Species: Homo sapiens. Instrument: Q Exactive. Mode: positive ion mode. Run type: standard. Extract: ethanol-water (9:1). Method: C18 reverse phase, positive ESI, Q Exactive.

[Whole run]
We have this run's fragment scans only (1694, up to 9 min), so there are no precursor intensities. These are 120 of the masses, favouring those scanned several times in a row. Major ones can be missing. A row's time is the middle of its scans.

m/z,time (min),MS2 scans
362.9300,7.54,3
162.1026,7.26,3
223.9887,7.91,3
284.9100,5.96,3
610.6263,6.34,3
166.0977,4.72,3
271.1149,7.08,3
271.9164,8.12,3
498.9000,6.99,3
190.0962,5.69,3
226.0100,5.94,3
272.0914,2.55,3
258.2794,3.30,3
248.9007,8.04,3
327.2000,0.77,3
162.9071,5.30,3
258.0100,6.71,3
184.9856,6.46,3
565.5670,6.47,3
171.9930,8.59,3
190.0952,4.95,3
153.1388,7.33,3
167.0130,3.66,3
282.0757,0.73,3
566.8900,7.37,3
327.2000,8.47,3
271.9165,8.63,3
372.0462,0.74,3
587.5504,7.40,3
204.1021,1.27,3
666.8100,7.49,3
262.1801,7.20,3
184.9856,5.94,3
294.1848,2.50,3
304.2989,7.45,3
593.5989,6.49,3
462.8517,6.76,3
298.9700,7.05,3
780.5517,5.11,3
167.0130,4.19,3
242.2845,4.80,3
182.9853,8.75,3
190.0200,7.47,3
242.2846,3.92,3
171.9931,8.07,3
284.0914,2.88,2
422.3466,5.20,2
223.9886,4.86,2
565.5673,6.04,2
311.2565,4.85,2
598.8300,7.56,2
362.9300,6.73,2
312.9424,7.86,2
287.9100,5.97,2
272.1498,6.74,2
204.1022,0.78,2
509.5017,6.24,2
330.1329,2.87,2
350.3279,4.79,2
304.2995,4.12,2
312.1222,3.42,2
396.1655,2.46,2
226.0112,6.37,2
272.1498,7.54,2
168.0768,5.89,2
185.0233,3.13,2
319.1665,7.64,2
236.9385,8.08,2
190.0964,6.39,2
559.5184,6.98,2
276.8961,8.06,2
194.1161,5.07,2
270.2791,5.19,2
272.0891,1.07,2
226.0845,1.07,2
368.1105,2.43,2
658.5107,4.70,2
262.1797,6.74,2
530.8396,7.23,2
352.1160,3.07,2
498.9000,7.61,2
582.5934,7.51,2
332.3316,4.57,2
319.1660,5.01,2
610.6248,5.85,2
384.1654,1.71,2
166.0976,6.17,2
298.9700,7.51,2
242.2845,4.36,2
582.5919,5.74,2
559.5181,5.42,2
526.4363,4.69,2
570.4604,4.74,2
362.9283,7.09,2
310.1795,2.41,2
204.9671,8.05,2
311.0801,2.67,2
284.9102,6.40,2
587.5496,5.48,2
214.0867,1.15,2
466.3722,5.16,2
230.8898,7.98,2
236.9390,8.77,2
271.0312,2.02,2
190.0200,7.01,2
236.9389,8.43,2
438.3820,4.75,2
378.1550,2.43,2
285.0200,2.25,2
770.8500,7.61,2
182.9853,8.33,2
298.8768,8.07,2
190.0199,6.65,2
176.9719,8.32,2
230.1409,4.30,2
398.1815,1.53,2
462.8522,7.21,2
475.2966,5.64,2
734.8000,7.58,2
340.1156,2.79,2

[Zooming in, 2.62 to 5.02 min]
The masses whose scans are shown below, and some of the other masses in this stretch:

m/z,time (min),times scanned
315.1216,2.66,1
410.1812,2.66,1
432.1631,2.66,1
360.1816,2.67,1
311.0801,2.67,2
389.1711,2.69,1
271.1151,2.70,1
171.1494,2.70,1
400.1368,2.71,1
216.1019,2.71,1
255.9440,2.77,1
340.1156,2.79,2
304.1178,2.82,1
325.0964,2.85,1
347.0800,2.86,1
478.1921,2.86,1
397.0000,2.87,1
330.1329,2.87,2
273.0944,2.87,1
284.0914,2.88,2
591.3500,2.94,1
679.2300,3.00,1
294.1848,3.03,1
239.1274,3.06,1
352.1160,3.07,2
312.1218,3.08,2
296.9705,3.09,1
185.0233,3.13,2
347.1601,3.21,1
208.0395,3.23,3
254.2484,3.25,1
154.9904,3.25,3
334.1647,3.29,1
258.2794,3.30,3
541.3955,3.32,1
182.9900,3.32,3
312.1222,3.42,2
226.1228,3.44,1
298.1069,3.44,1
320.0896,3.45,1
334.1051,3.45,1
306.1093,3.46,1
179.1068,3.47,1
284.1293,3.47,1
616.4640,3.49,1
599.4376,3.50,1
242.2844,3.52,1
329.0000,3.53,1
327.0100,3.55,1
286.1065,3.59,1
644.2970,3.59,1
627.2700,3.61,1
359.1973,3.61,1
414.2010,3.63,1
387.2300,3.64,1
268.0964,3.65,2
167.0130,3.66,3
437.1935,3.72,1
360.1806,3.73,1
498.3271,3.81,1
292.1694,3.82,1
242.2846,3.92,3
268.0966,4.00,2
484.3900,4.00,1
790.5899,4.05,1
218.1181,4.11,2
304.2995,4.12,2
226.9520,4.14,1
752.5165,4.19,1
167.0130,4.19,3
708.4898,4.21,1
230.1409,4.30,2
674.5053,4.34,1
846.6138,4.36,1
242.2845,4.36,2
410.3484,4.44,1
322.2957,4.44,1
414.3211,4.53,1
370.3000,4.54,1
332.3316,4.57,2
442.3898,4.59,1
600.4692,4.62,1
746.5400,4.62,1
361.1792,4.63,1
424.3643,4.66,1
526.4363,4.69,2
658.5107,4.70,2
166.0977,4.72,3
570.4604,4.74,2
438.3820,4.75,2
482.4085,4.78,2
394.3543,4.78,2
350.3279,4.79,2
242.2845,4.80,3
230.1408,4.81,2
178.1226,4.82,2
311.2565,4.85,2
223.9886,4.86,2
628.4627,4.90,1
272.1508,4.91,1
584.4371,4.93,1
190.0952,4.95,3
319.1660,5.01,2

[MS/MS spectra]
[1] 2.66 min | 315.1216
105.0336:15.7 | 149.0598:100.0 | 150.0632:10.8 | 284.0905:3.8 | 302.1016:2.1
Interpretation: [M+H]+ of C18H18O5, probably Diethylene glycol dibenzoate, O=C(OCCOCCOC(=O)c1ccccc1)c1ccccc1. (p = 0.84).
Peaks: 105.0336 C7H5O+ benzoyl; 149.0598 C9H9O2+ (piece *CCOC(=O)c1ccccc1)
Ranked candidates for C18H18O5 [M+H]+: Diethylene glycol dibenzoate, O=C(OCCOCCOC(=O)c1ccccc1)c1ccccc1, p=84%; something else, p=16%

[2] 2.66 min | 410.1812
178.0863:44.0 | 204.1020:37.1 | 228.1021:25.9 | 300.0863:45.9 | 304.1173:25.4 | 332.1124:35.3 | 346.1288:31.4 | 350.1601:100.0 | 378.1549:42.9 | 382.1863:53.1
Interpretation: Ion C20H28NO8+, likely [M+H]+ of C20H27NO8; structure open. (p = 0.85).
Peaks: 178.0863 C10H12NO2+; 204.1020 C12H14NO2+; 228.1021 C14H14NO2+; 304.1173 C16H18NO5+; 332.1124 C17H18NO6+; 346.1288 C18H20NO6+; 350.1601 C18H24NO6+ loss of C2H4O2; 378.1549 C19H24NO7+ loss of CH4O; 382.1863 C19H28NO7+ loss of CO

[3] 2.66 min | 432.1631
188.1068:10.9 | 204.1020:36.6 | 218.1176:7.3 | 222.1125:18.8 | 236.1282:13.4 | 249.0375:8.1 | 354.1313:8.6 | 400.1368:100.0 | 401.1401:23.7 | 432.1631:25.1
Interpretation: Elutes with scan 2, and together they fit one molecule, C20H27NO8, as [M+H]+ there and [M+Na]+ here. The ion is then C20H27NNaO8+.
Peaks: 188.1068 C12H14NO+; 204.1020 C12H14NO2+; 218.1176 C13H16NO2+; 222.1125 C12H16NO3+; 236.1282 C13H18NO3+; 249.0375 C10H10NaO6+; 400.1368 C19H23NNaO7+ loss of CH4O; 432.1631 C20H27NNaO8+ (precursor)

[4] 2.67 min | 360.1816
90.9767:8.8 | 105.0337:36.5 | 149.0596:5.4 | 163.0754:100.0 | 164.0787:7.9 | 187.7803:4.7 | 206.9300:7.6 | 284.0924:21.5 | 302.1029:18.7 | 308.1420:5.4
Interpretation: Tentatively Di(propylene glycol) dibenzoate, CC(COCC(C)OC(=O)c1ccccc1)OC(=O)c1ccccc1 (C20H22O5, [M+NH4]+). (p = 0.60). Likely class: Benzene and substituted derivatives.
Peaks: 105.0337 C7H5O+; 149.0596 C9H9O2+; 163.0754 C10H11O2+; 302.1029 C16H16NO5+ loss of C4H10
Ranked candidates for C20H22O5 [M+NH4]+: Di(propylene glycol) dibenzoate, CC(COCC(C)OC(=O)c1ccccc1)OC(=O)c1ccccc1, p=60%; 2-(2-benzoyloxypropoxy)propyl benzoate, CC(COC(=O)c1ccccc1)OCC(C)OC(=O)c1ccccc1, p=14%; 2-(1-benzoyloxypropan-2-yloxy)propyl benzoate, CC(COC(=O)c1ccccc1)OC(C)COC(=O)c1ccccc1, p=6%; 3-(3-benzoyloxypropoxy)propyl benzoate, O=C(OCCCOCCCOC(=O)c1ccccc1)c1ccccc1, p=4%; something else, p=16%

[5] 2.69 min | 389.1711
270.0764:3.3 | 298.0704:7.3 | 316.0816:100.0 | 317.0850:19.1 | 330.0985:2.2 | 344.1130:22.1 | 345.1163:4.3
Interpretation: Best ion formula, uncertain: C20H25N2O6+. (p = 0.55).
Peaks: 316.0816 C16H14NO6+ loss of C4H11N; 344.1130 C18H18NO6+ loss of C2H7N

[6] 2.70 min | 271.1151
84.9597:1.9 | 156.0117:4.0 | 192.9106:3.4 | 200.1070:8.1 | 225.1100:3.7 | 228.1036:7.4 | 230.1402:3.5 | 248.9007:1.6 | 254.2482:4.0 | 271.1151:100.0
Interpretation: The ion is C11H20NaO6+. This ion alone may not settle the call.

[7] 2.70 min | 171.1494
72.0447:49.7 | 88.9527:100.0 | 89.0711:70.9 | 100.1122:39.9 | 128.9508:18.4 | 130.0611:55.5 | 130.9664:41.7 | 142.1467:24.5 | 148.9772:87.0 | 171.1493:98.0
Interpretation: Ion C9H19N2O+, likely [M+H]+ of C9H18N2O; structure open. Much of the strong signal is not assigned to this ion.

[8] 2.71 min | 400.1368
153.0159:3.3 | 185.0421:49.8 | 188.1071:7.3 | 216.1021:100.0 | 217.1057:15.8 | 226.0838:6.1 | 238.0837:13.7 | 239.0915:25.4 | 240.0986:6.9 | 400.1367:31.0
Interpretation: Ion C19H23NNaO7+, likely [M+Na]+ of C19H23NO7; structure open. (p = 0.85).
Peaks: 185.0421 C6H10NaO5+; 188.1071 C12H14NO+; 216.1021 C13H14NO2+; 226.0838 C12H13NNaO2+; 238.0837 C13H13NNaO2+; 239.0915 C12H15O5+; 240.0986 C13H15NNaO2+; 400.1367 C19H23NNaO7+ (precursor)

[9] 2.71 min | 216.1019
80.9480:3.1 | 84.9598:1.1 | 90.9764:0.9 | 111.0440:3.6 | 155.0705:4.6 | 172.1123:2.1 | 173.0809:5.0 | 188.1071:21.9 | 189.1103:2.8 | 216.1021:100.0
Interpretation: Best ion formula, uncertain: C13H14NO2+. (p = 0.53).
Peaks: 111.0440 C6H7O2+; 172.1123 C12H14N+ loss of CO2; 188.1071 C12H14NO+ loss of CO; 216.1021 C13H14NO2+ (precursor)

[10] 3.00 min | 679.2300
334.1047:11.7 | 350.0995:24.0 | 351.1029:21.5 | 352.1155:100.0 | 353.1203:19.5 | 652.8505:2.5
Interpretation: Formula candidates: C26H39N4O17+ 0.12. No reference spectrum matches.

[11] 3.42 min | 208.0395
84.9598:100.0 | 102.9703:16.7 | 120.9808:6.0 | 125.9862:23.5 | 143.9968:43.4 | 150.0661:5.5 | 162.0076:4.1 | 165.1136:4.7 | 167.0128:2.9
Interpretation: Probably not a sample metabolite as such: calcium adduct ion, CaC7H10N3O2+. (p = 0.80)

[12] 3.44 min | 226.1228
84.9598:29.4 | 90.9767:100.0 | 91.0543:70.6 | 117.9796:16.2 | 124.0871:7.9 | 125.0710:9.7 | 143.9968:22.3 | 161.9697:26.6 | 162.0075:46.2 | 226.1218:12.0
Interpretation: Best ion formula, uncertain: C15H16NO+. Much of the strong signal is not assigned to this ion.

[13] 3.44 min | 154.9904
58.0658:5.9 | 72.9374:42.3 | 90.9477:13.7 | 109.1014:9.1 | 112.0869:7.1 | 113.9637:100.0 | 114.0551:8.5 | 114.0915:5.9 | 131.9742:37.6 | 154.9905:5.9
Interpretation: Probably not a sample metabolite as such: iron adduct ion, FeC4H7N2O+. (p = 0.96)

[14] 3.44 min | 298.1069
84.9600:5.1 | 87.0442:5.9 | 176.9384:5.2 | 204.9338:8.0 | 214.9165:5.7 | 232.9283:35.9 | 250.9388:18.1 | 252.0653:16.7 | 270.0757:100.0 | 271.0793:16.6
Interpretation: Ion C17H16NO4+, likely [M+H]+ of C17H15NO4; structure open. (p = 0.75).
Peaks: 87.0442 C4H7O2+; 252.0653 C15H10NO3+ loss of C2H6O; 270.0757 C15H12NO4+ loss of C2H4

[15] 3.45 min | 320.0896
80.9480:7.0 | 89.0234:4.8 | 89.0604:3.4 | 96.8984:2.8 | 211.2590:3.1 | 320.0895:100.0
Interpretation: Comes out with scan 14, and together they fit one molecule, C17H15NO4, as [M+H]+ there and [M+Na]+ here. So this ion is probably C17H15NNaO4+.

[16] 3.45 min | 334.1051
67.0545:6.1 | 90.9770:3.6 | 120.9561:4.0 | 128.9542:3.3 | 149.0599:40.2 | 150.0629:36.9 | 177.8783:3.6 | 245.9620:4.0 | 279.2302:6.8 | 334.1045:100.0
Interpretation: Ion C18H17NNaO4+, likely [M+Na]+ of C18H17NO4; structure open. This ion alone may not settle the call. (p = 0.90).
Peaks: 67.0545 C5H7+; 149.0599 C9H9O2+; 334.1045 C18H17NNaO4+ (precursor)

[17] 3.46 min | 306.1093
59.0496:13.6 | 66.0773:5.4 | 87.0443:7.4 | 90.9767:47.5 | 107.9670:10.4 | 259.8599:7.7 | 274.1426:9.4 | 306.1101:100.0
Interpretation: Fragments with one fitting formula: 59.0496 C3H7O+. Formula candidates: C15H17FN3OS+ 0.86. If right, neutral C15H16FN3OS, [M+H]+. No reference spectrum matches.

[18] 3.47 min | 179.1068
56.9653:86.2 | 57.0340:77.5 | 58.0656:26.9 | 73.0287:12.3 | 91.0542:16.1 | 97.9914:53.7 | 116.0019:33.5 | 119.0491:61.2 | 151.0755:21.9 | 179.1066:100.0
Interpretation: Ion C11H15O2+, likely [M+H]+ of C11H14O2; structure open.

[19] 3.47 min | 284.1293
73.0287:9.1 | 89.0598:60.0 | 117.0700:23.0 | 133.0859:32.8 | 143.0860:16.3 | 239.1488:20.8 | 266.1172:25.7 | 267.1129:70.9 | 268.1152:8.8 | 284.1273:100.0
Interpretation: Precursor loses H2O to 266.1172. Fragments with one fitting formula: 143.0860 C11H11+, 117.0700 C9H9+, 89.0598 C4H9O2+, 73.0287 C3H5O2+. Often a marker: 89.0598 (polyethylene glycol unit); isomers are possible. Formula: undetermined. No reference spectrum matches.

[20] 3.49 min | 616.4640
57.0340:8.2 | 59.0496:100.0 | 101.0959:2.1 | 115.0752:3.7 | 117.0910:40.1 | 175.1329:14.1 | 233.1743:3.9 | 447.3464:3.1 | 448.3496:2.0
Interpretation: [M+NH4]+ of C30H62O11, probably PPG (10), CC(O)COC(C)COC(C)COC(C)COC(C)COC(C)COC(C)COC(C)COC(C)COC(C)CO. (p = 0.81). Likely class: Organooxygen compounds.
Peaks: 57.0340 C3H5O+; 59.0496 C3H7O+; 117.0910 C6H13O2+; 175.1329 C9H19O3+
Ranked candidates for C30H62O11 [M+NH4]+: PPG (10), CC(O)COC(C)COC(C)COC(C)COC(C)COC(C)COC(C)COC(C)COC(C)COC(C)CO, p=81%; CC(O)COC(C)COC(C)COC(C)COC(C)COCC(C)OCC(C)OCC(C)OCC(C)OCC(C)O, p=6%; something else, p=13%

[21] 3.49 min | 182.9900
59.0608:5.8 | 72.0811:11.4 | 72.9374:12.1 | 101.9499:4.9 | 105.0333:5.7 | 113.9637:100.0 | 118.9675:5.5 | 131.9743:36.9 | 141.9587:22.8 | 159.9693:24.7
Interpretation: Reads as inorganic or metal-containing ion. A better scan would help confirm this. (p = 0.78)

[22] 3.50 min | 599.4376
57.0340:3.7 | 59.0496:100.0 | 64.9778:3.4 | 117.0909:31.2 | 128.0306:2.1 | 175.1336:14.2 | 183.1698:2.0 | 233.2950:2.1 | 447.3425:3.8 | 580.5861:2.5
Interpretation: Comes out with scan 20, and together they fit one molecule, C30H62O11, as [M+NH4]+ there and [M+H]+ here. [M+H]+, C30H62O11, CC(O)COC(C)COC(C)COC(C)COC(C)COC(C)COC(C)COC(C)COC(C)COC(C)CO, PPG (10) [level 2].
Peaks: 57.0340 C3H5O+; 59.0496 C3H7O+; 117.0909 C6H13O2+; 175.1336 C9H19O3+

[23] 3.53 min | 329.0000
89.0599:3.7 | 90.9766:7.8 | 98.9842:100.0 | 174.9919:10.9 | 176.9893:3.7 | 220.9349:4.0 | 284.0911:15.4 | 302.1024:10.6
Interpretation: Ion C10H14KN2O4S2+, likely [M+K]+ of C10H14N2O4S2; structure open. A better scan would help confirm this. (p = 0.83).
Peaks: 98.9842 C2H4KO2+; 174.9919 C6H4KN2O2+; 220.9349 C4H6KO4S2+

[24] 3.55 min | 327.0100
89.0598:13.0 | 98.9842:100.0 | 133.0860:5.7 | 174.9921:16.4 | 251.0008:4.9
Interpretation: The ion is C9H19Cl3O4P+. (p = 0.98). Likely class: Organic phosphoric acids and derivatives.
Ranked candidates for C9H18Cl3O4P [M+H]+: Tris(1-chloro-2-propyl)phosphate, CC(CCl)OP(=O)(OC(C)CCl)OC(C)CCl, p=28%; bis(1-chloropropan-2-yl) 2-chloropropyl phosphate, CC(Cl)COP(=O)(OC(C)CCl)OC(C)CCl, p=5%; Tris(2-chloropropyl) phosphate, CC(Cl)COP(=O)(OCC(C)Cl)OCC(C)Cl, p=4%; something else, p=63%

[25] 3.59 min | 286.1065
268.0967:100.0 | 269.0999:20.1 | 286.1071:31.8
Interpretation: [M+H]+ of C16H15NO4, probably Coumarin 343, O=C(O)c1cc2cc3c4c(c2oc1=O)CCCN4CCC3. (p = 0.82). Likely class: Coumarins and derivatives.
Peaks: 268.0967 C16H14NO3+ loss of H2O; 286.1071 C16H16NO4+ (precursor)
Ranked candidates for C16H15NO4 [M+H]+: Coumarin 343, O=C(O)c1cc2cc3c4c(c2oc1=O)CCCN4CCC3, p=82%; something else, p=18%

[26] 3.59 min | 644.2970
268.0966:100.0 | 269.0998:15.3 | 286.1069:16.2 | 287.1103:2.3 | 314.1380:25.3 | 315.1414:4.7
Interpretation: Tentatively Coumarin 314, CCOC(=O)c1cc2cc3c4c(c2oc1=O)CCCN4CCC3 (C18H19NO4, [2M+NH4]+). This ion alone may not settle the call. (p = 0.69).
Peaks: 268.0966 C16H14NO3+; 286.1069 C16H16NO4+; 314.1380 C18H20NO4+

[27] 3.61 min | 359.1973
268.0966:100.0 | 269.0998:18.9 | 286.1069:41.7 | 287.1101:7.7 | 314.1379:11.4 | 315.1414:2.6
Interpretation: Best ion formula, uncertain: C20H27N2O4+. Much of the strong signal is not assigned to this ion.

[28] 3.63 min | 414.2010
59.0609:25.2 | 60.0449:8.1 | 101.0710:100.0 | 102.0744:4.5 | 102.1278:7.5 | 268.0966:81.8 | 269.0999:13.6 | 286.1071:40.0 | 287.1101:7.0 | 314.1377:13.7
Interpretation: Fragments with one fitting formula: 102.1278 C6H16N+, 101.0710 C4H9N2O+, 60.0449 C2H6NO+, 59.0609 C2H7N2+. Formula: undetermined. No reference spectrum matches.

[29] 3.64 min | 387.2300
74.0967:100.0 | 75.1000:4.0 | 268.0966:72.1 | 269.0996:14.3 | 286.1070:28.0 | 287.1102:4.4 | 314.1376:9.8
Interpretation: Ion C22H31N2O4+, likely [M+H]+ of C22H30N2O4; structure open. (p = 0.90).
Peaks: 74.0967 C4H12N+; 286.1070 C16H16NO4+; 314.1376 C18H20NO4+ loss of C4H11N

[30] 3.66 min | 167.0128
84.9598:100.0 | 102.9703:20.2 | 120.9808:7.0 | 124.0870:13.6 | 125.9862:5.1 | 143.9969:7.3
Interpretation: Reads as inorganic or metal-containing ion. (p = 0.80)

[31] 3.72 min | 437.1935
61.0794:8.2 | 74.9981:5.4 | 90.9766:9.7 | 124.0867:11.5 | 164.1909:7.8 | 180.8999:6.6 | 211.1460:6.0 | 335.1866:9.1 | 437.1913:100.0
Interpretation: Best ion formula, uncertain: C24H30NaO6+. A better scan would help confirm this.

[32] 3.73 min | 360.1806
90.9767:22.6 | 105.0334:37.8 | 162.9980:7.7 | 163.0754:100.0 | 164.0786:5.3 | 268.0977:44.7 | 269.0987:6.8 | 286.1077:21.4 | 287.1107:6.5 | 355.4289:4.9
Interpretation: The ion is C20H26NO5+. A better scan would help confirm this. (p = 0.91).
Peaks: 105.0334 C7H5O+; 163.0754 C10H11O2+; 286.1077 C16H16NO4+ loss of C4H10O

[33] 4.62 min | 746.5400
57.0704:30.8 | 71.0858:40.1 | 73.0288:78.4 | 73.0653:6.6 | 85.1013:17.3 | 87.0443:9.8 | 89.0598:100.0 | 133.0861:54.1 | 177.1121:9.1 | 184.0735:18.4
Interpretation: Fragments with one fitting formula: 89.0598 C4H9O2+, 87.0443 C4H7O2+, 85.1013 C6H13+, 73.0288 C3H5O2+, 71.0858 C5H11+, 57.0704 C4H9+. Often a marker: 89.0598 (polyethylene glycol unit); isomers are possible. Formula candidates: C40H76NO11+ 0.22. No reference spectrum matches.

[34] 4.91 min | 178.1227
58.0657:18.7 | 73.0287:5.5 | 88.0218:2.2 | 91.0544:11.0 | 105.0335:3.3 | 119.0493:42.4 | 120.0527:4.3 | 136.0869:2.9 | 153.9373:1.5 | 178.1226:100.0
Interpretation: The ion is C11H16NO+. (p = 1.00).
Peaks: 58.0657 C3H8N+; 91.0544 C7H7+ loss of C4H9NO; 105.0335 C7H5O+ loss of C4H11N; 119.0493 C8H7O+ loss of C3H9N; 178.1226 C11H16NO+ (precursor)
Ranked candidates for C11H16NO [M]+: trimethyl(phenacyl)azanium, C[N+](C)(C)CC(=O)c1ccccc1, p=40%; (2-formylphenyl)methyl-trimethylazanium, C[N+](C)(C)Cc1ccccc1C=O, p=14%; (3-formylphenyl)methyl-trimethylazanium, C[N+](C)(C)Cc1cccc(C=O)c1, p=10%; (4-formylphenyl)methyl-trimethylazanium, C[N+](C)(C)Cc1ccc(C=O)cc1, p=3%; something else, p=33%

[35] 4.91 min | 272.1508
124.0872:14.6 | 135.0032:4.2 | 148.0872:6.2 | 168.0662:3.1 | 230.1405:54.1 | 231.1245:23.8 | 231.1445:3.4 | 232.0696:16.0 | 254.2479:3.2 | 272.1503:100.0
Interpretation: The ion is C14H18N5O+. This ion alone may not settle the call. (p = 0.97).
Peaks: 124.0872 C6H10N3+; 148.0872 C8H10N3+; 230.1405 C12H16N5+ loss of C2H2O; 231.1245 C12H15N4O+ loss of C2H3N; 272.1503 C14H18N5O+ (precursor)

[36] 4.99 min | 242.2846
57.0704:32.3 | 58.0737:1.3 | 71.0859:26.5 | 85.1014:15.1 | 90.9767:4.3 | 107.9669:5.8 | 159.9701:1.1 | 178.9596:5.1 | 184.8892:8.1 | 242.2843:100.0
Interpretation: The ion is C16H36N+. (p = 1.00).
Peaks: 57.0704 C4H9+; 71.0859 C5H11+; 85.1014 C6H13+; 242.2843 C16H36N+ (precursor)

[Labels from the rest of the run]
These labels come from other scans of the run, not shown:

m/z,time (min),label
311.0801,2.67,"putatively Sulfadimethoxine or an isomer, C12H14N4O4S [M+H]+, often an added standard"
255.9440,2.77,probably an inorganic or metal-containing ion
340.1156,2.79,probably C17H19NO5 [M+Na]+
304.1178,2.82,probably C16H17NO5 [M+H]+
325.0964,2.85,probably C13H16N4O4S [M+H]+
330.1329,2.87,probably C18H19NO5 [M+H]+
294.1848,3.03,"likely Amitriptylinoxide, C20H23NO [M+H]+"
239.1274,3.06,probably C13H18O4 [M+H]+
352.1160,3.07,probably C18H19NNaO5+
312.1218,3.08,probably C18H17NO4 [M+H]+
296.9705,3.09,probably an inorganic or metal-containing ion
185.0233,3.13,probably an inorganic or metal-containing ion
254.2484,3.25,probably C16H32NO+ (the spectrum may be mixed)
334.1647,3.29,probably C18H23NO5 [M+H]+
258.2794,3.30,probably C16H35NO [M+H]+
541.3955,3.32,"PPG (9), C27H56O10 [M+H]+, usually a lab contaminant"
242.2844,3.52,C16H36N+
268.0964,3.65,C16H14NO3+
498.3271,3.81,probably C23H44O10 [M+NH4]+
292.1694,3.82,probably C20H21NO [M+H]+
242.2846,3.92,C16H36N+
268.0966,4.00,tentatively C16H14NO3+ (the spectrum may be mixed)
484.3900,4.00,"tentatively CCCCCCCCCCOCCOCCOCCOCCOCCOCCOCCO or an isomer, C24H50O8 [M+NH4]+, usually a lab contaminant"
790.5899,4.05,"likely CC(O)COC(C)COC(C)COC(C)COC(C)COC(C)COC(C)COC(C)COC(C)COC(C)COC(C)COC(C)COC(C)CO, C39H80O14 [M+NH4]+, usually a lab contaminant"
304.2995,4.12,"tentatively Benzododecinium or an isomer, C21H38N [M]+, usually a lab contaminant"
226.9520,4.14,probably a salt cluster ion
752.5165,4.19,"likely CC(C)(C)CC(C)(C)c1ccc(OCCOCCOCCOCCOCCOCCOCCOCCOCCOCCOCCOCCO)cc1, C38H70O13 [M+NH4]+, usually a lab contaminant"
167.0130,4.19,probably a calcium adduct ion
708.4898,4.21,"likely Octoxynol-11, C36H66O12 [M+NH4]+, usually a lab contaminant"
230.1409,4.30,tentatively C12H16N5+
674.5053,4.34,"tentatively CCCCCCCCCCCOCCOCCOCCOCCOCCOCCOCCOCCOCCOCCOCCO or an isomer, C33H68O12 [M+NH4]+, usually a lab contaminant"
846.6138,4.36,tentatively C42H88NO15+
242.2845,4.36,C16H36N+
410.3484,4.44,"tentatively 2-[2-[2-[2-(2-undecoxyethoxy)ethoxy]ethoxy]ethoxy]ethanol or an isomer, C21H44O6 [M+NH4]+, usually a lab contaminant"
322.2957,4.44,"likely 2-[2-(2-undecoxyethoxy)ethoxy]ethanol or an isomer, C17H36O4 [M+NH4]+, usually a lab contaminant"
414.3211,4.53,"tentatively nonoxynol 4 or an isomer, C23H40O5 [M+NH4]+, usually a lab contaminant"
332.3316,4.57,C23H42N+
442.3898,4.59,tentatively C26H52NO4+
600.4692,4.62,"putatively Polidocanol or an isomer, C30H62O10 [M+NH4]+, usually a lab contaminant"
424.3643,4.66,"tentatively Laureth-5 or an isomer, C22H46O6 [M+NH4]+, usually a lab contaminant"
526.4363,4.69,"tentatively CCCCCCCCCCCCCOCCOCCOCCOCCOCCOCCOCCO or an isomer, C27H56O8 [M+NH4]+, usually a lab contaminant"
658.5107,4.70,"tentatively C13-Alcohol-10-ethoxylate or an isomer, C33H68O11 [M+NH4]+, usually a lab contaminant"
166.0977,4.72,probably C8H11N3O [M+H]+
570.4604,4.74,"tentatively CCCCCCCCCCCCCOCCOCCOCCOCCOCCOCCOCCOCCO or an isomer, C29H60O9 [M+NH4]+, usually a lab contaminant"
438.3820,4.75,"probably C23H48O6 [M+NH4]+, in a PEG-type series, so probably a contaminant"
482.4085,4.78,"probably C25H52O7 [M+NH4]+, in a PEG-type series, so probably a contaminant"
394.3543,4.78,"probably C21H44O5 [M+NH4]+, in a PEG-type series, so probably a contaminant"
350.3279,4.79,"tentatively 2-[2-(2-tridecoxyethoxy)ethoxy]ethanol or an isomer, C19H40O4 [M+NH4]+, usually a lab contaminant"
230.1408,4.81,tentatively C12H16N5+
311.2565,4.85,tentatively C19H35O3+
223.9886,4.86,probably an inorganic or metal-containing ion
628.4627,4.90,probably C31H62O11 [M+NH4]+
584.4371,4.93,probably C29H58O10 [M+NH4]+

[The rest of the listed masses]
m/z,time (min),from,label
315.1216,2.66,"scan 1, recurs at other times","likely Diethylene glycol dibenzoate, C18H18O5 [M+H]+, usually a lab contaminant (perhaps background, or a peak's tail)"
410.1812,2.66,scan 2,probably C20H27NO8 [M+H]+
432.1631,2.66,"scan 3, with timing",probably [M+Na]+ of the molecule that gives 410.1812 (C20H27NO8)
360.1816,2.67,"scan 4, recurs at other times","tentatively Di(propylene glycol) dibenzoate, C20H22O5 [M+NH4]+, usually a lab contaminant (perhaps background, or a peak's tail)"
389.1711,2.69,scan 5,tentatively C20H25N2O6+
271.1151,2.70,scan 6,probably C11H20NaO6+
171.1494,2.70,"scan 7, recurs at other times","probably C9H18N2O [M+H]+ (the spectrum may be mixed) (perhaps background, or a peak's tail)"
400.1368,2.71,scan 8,probably C19H23NO7 [M+Na]+
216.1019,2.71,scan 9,tentatively C13H14NO2+
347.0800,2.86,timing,probably [M+Na]+ of the molecule that gives 325.0964 (C13H16N4O4S)
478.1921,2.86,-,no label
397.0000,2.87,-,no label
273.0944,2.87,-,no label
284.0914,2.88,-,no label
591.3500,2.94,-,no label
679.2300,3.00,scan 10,no label
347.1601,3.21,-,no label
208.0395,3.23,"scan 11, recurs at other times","probably a calcium adduct ion (perhaps background, or a peak's tail)"
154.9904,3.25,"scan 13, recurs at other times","probably an iron adduct ion (perhaps background, or a peak's tail)"
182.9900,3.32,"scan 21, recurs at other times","probably an inorganic or metal-containing ion (perhaps background, or a peak's tail)"
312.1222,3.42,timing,probably [M+H]+ of the molecule that gives 334.1051 (C18H17NO4)
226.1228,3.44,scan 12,tentatively C15H16NO+ (the spectrum may be mixed)
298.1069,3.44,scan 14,probably C17H15NO4 [M+H]+
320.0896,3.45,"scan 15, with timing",probably [M+Na]+ of the molecule that gives 298.1069 (C17H15NO4)
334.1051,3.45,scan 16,probably C18H17NO4 [M+Na]+
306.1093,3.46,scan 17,no label
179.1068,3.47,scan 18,probably C11H14O2 [M+H]+
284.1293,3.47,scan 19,no label
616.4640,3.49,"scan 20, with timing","probably [M+NH4]+ of the molecule that gives 599.4376 (putatively PPG (10)), usually a lab contaminant"
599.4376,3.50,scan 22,"putatively PPG (10), C30H62O11 [M+H]+, usually a lab contaminant"
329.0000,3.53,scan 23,probably C10H14N2O4S2 [M+K]+
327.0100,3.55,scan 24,C9H19Cl3O4P+
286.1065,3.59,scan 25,"likely Coumarin 343, C16H15NO4 [M+H]+, usually a lab contaminant"
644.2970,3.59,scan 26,"tentatively Coumarin 314, C18H19NO4 [2M+NH4]+, usually a lab contaminant"
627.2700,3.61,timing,"probably [2M+H]+ of the molecule that gives 644.2970 (tentatively Coumarin 314), usually a lab contaminant"
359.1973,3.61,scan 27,tentatively C20H27N2O4+ (the spectrum may be mixed)
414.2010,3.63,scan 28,no label
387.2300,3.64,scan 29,probably C22H30N2O4 [M+H]+
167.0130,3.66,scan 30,probably an inorganic or metal-containing ion
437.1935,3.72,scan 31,tentatively C24H30NaO6+
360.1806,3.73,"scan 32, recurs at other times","probably C20H26NO5+ (perhaps background, or a peak's tail)"
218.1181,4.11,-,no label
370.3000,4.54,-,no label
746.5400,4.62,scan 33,no label
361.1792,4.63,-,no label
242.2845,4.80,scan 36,C16H36N+
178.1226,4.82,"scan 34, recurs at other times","C11H16NO+ (perhaps background, or a peak's tail)"
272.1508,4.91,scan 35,probably C14H18N5O+
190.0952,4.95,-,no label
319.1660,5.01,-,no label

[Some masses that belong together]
- At 2.66 min, 2 masses probably come from one molecule, C20H27NO8: 410.1812 [M+H]+ and 432.1631 [M+Na]+.
- At 2.85 min, 2 masses probably come from one molecule, C13H16N4O4S: 325.0964 [M+H]+ and 347.0800 [M+Na]+.
- At 3.44 min, 2 masses probably come from one molecule, C17H15NO4: 298.1069 [M+H]+ and 320.0896 [M+Na]+.
- At 3.45 min, 2 masses probably come from one molecule, C18H17NO4: 334.1051 [M+Na]+ and 312.1222 [M+H]+.
- At 3.50 min, 2 masses probably come from one molecule, putatively PPG (10) (C30H62O11), usually a lab contaminant: 599.4376 [M+H]+ and 616.4640 [M+NH4]+.
- At 3.59 min, 2 masses probably come from one molecule, tentatively Coumarin 314 (C18H19NO4), usually a lab contaminant: 644.2970 [2M+NH4]+ and 627.2700 [2M+H]+.